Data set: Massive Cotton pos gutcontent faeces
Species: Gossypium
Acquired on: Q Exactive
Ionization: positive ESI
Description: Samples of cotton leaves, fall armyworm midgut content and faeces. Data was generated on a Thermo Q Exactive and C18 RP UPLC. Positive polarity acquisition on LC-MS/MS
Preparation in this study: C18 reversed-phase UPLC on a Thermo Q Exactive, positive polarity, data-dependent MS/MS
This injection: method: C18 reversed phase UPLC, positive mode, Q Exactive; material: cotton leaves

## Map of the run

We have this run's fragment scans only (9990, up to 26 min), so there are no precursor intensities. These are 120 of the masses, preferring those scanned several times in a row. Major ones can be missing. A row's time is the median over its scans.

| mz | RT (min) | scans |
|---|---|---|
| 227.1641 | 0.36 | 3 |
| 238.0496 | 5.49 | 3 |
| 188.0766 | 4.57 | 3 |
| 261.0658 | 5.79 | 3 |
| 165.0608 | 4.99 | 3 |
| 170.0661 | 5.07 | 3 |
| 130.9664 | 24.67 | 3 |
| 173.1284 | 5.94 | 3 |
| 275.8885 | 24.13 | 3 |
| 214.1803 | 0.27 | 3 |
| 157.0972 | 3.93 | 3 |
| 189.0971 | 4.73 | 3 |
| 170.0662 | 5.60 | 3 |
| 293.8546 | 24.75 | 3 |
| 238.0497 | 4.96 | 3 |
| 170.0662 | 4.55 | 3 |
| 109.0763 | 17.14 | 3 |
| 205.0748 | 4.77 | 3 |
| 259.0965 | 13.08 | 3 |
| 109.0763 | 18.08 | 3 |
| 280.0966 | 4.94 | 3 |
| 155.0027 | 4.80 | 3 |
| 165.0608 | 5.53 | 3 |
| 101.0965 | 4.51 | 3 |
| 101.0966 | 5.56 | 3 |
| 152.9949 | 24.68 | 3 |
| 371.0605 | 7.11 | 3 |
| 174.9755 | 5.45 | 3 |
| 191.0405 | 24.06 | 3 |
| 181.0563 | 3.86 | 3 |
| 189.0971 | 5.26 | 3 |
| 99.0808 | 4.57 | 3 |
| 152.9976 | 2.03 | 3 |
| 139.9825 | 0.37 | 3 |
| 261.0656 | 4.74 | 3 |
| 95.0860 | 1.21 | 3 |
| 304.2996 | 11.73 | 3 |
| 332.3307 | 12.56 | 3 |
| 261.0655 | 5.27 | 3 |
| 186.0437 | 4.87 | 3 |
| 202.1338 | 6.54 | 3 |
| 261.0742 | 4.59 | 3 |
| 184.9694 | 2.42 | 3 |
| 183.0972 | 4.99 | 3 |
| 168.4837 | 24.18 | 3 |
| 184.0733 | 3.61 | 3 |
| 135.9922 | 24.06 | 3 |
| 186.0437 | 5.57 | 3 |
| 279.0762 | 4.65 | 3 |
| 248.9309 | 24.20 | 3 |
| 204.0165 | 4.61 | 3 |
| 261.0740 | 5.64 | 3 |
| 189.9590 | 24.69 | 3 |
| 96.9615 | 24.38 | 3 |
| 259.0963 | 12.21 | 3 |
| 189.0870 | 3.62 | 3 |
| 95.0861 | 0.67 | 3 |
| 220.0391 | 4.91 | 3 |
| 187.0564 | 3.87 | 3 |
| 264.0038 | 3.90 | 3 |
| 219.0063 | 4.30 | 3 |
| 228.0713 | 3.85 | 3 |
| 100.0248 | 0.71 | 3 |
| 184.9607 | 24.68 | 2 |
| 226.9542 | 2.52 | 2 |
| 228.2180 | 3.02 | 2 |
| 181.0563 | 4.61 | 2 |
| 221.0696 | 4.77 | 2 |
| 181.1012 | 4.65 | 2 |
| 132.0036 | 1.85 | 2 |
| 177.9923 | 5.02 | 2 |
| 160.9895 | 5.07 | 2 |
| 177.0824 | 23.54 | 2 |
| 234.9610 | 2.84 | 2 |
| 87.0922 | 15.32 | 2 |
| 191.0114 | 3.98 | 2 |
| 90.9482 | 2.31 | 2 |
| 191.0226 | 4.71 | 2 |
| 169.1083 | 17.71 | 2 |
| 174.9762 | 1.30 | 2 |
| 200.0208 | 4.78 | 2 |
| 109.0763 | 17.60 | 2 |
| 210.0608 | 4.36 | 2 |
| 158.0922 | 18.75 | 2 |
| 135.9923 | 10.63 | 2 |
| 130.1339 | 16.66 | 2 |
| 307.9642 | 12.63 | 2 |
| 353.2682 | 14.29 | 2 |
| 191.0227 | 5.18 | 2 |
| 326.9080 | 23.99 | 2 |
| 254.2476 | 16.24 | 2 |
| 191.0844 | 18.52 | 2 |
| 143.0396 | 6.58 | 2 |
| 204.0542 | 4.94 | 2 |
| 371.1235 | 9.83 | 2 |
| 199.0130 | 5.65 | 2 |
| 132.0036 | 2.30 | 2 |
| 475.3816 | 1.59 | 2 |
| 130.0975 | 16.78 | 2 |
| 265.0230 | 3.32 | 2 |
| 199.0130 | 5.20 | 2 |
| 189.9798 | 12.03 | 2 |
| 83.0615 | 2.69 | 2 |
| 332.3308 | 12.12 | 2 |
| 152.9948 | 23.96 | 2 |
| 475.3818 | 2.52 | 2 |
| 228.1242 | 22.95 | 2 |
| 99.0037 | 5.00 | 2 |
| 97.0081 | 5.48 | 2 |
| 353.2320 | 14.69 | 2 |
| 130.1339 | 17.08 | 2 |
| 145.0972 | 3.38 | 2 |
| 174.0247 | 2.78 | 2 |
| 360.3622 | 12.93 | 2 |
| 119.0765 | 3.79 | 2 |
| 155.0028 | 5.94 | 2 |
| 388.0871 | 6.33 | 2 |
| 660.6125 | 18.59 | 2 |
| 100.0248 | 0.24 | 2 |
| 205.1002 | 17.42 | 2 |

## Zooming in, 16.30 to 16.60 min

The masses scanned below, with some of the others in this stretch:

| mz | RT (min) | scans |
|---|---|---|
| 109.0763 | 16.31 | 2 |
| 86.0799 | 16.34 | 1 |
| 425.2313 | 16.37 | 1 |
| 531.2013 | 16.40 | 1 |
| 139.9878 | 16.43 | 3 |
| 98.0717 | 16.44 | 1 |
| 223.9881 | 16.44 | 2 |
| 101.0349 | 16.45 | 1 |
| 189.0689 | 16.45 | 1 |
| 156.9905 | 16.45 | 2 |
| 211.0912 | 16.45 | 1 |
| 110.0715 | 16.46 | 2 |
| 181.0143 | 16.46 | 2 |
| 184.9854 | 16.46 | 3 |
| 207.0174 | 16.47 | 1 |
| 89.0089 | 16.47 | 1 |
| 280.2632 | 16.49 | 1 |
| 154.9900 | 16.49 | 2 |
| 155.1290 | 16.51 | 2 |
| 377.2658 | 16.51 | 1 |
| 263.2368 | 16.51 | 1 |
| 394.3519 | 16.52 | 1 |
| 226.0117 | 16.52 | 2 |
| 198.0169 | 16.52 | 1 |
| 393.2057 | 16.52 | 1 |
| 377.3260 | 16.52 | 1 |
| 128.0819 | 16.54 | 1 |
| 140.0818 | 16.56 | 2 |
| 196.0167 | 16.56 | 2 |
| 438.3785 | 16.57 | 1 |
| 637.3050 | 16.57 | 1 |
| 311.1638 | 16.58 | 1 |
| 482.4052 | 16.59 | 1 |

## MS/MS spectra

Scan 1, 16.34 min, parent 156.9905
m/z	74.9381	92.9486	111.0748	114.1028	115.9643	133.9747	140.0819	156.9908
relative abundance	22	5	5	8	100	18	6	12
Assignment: Likely inorganic or metal-containing ion.

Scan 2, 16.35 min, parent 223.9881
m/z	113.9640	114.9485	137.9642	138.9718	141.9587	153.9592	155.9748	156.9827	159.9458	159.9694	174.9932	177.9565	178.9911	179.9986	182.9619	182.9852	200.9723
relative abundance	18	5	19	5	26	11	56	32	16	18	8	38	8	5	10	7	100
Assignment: Likely inorganic or metal-containing ion.

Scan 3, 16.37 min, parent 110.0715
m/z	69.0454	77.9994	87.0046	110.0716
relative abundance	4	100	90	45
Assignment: The ion is C5H8N3+. This scan alone may not settle the call. Some main peaks are unassigned, so the spectrum may be mixed.

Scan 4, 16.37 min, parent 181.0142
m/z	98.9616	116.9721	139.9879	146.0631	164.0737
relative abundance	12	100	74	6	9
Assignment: Likely inorganic or metal-containing ion.

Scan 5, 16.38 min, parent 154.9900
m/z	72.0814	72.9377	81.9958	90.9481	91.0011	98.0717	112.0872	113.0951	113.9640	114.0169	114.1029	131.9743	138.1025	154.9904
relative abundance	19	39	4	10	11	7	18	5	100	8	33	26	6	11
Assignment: Likely iron adduct ion: FeC4H7N2O+.

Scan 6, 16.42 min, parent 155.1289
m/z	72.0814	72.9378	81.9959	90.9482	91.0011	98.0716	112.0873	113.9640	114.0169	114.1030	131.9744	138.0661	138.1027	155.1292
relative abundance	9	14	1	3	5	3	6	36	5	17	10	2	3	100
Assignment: The ion is C7H15N4+.

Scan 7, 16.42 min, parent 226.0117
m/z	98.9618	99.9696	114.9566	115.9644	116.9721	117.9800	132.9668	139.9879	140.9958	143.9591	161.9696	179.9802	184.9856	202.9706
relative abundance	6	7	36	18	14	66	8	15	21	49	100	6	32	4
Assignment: Likely inorganic or metal-containing ion.

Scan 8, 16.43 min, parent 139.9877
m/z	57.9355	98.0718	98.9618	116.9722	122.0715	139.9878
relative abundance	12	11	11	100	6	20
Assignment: Likely inorganic or metal-containing ion.

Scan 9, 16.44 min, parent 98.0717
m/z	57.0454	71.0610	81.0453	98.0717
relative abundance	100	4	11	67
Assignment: Precursor loses NH3 to 81.0453. Tentative formulas, best first: C4H8N3+ 0.82. Top candidate: [M+H]+ of C4H7N3. If C4H8N3+: assigned ions: 81.0453 C4H5N2+, 71.0610 C3H7N2+, 57.0454 C2H5N2+. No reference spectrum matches.

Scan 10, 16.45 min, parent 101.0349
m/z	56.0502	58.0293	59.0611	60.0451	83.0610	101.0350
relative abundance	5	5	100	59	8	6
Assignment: Tentative composition C3H5N2O2+. Some main peaks are unassigned, so the spectrum may be mixed.

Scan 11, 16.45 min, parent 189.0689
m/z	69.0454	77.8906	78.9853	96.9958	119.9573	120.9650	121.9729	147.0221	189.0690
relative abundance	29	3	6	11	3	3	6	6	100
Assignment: Likely formula C7H12N2O2S ([M+H]+, ion C7H13N2O2S+). This scan alone may not settle the call.
Annotated peaks: 69.0454 C3H5N2+ | 78.9853 CH3O2S+ | 147.0221 C4H7N2O2S+ loss of C3H6 | 189.0690 C7H13N2O2S+ (precursor)

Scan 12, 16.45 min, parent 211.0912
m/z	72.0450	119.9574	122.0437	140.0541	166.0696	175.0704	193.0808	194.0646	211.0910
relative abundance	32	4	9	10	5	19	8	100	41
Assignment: Precursor loses NH3 to 194.0646, 2 H2O to 175.0704. Fragments with one fitting formula: 72.0450 C3H6NO+. No formula scored well. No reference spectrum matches.

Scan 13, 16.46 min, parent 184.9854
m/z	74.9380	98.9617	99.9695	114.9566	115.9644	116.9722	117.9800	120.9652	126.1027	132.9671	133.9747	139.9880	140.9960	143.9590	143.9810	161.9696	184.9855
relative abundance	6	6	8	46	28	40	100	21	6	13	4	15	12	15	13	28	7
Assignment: Likely inorganic or metal-containing ion.

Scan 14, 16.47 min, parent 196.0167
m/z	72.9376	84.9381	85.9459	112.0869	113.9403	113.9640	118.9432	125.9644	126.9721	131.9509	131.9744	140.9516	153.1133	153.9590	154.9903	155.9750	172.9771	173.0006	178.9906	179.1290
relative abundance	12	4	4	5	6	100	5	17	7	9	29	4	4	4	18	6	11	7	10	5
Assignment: Likely inorganic or metal-containing ion.

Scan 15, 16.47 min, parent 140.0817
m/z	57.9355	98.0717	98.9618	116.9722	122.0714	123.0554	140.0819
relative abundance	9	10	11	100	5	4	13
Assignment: Likely formula C6H9N3O ([M+H]+, ion C6H10N3O+). Some main peaks are unassigned, so the spectrum may be mixed.

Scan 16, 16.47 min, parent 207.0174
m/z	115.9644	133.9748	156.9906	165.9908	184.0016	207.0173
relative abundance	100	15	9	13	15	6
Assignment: Likely inorganic or metal-containing ion.

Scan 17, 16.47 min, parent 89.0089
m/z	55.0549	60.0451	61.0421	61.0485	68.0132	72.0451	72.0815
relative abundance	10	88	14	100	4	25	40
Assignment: No formula scored well. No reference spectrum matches.

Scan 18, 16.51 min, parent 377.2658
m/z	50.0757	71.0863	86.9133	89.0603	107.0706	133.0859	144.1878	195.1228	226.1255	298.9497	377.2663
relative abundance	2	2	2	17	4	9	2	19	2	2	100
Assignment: Tentative composition C21H38NaO4+. This ion alone may not settle the call.
Annotated peaks: 71.0863 C5H11+ | 107.0706 C4H11O3+ | 377.2663 C21H38NaO4+ (precursor)

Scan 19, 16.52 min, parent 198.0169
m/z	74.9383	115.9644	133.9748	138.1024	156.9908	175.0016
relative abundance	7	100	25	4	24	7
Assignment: Likely inorganic or metal-containing ion.

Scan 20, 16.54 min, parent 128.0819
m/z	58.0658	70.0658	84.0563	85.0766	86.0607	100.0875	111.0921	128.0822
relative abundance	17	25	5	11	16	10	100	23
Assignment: Tentative composition C5H10N3O+.

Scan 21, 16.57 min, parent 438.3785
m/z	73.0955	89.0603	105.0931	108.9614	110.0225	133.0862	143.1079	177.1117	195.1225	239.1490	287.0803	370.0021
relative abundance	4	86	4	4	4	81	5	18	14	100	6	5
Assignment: Likely formula C23H48O6 ([M+NH4]+, ion C23H52NO6+). Class: Organooxygen compounds.
Chance of each structure for C23H48O6 [M+NH4]+: 2-[2-[2-[2-(2-tridecoxyethoxy)ethoxy]ethoxy]ethoxy]ethanol, CCCCCCCCCCCCCOCCOCCOCCOCCOCCO (13%) | CCCCCCCCCCCC(C)OCCOCCOCCOCCOCCO (in silico) (8%) | CCCCCCCC(CCCCC)OCCOCCOCCOCCOCCO (3%) | not listed (76%)
Annotated peaks: 143.1079 C8H15O2+ | 195.1225 C8H19O5+ | 239.1490 C10H23O6+

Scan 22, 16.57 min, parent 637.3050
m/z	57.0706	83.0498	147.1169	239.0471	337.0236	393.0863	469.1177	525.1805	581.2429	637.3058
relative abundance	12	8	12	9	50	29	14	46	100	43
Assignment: Tentatively CC(C)(C)c1ccc(OP2(=O)OCC3(CO2)COP(=O)(Oc2ccc(C(C)(C)C)cc2C(C)(C)C)OC3)c(C(C)(C)C)c1 (C33H50O8P2, [M+H]+). Class: Organic phosphoric acids and derivatives.
Chance of each structure for C33H50O8P2 [M+H]+: CC(C)(C)c1ccc(OP2(=O)OCC3(CO2)COP(=O)(Oc2ccc(C(C)(C)C)cc2C(C)(C)C)OC3)c(C(C)(C)C)c1 (65%) | not listed (35%)
Annotated peaks: 57.0706 C4H9+ | 83.0498 C5H7O+ | 147.1169 C11H15+ | 239.0471 C11H12O4P+ | 337.0236 C11H15O8P2+ | 393.0863 C15H23O8P2+ | 469.1177 C21H27O8P2+ | 525.1805 C25H35O8P2+ | 581.2429 C29H43O8P2+ loss of C4H8 | 637.3058 C33H51O8P2+ (precursor)

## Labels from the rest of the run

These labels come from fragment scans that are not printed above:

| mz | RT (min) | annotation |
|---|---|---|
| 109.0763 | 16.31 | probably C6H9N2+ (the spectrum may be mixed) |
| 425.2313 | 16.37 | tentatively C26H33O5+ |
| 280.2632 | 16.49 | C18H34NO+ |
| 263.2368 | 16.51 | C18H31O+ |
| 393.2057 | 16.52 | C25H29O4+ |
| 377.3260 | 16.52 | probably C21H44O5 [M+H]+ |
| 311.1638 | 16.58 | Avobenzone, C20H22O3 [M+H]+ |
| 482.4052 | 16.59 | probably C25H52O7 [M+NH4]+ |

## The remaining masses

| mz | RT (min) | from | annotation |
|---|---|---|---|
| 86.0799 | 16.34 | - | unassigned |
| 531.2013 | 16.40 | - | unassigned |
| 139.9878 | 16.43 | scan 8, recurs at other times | probably an inorganic or metal-containing ion (perhaps background, or a peak's tail) |
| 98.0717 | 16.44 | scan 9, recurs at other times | unassigned (perhaps background, or a peak's tail) |
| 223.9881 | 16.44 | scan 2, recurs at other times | probably an inorganic or metal-containing ion (perhaps background, or a peak's tail) |
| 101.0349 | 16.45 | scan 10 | tentatively C3H5N2O2+ (the spectrum may be mixed) |
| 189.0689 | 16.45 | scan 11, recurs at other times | probably C7H12N2O2S [M+H]+ (perhaps background, or a peak's tail) |
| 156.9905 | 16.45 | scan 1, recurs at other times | probably an inorganic or metal-containing ion (perhaps background, or a peak's tail) |
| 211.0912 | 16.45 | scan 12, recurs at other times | unassigned (perhaps background, or a peak's tail) |
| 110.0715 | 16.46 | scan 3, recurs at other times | probably C5H8N3+ (the spectrum may be mixed) (perhaps background, or a peak's tail) |
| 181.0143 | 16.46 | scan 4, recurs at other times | probably an inorganic or metal-containing ion (perhaps background, or a peak's tail) |
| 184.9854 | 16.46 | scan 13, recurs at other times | probably an inorganic or metal-containing ion (perhaps background, or a peak's tail) |
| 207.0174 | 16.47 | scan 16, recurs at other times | probably an inorganic or metal-containing ion (perhaps background, or a peak's tail) |
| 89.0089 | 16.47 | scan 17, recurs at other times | unassigned (perhaps background, or a peak's tail) |
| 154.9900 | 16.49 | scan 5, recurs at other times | probably an iron adduct ion (perhaps background, or a peak's tail) |
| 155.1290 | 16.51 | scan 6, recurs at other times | probably C7H15N4+ (perhaps background, or a peak's tail) |
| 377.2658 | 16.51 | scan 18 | tentatively C21H38NaO4+ |
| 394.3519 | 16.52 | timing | probably [M+NH4]+ of the molecule that gives 377.3260 (C21H44O5) |
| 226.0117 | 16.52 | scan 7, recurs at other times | probably an inorganic or metal-containing ion (perhaps background, or a peak's tail) |
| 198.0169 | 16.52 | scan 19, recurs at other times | probably an inorganic or metal-containing ion (perhaps background, or a peak's tail) |
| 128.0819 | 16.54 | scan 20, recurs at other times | tentatively C5H10N3O+ (perhaps background, or a peak's tail) |
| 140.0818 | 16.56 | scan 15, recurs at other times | probably C6H9N3O [M+H]+ (the spectrum may be mixed) (perhaps background, or a peak's tail) |
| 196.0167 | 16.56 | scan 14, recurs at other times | probably an inorganic or metal-containing ion (perhaps background, or a peak's tail) |
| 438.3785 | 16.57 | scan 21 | probably C23H48O6 [M+NH4]+ |
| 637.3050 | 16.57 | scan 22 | tentatively CC(C)(C)c1ccc(OP2(=O)OCC3(CO2)COP(=O)(Oc2ccc(C(C)(C)C)cc2C(C)(C)C)OC3)c(C(C)(C)C)c1, C33H50O8P2 [M+H]+, usually a lab contaminant |

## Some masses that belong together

- At 16.52 min, 2 masses probably come from one molecule, C21H44O5: 377.3260 [M+H]+ and 394.3519 [M+NH4]+.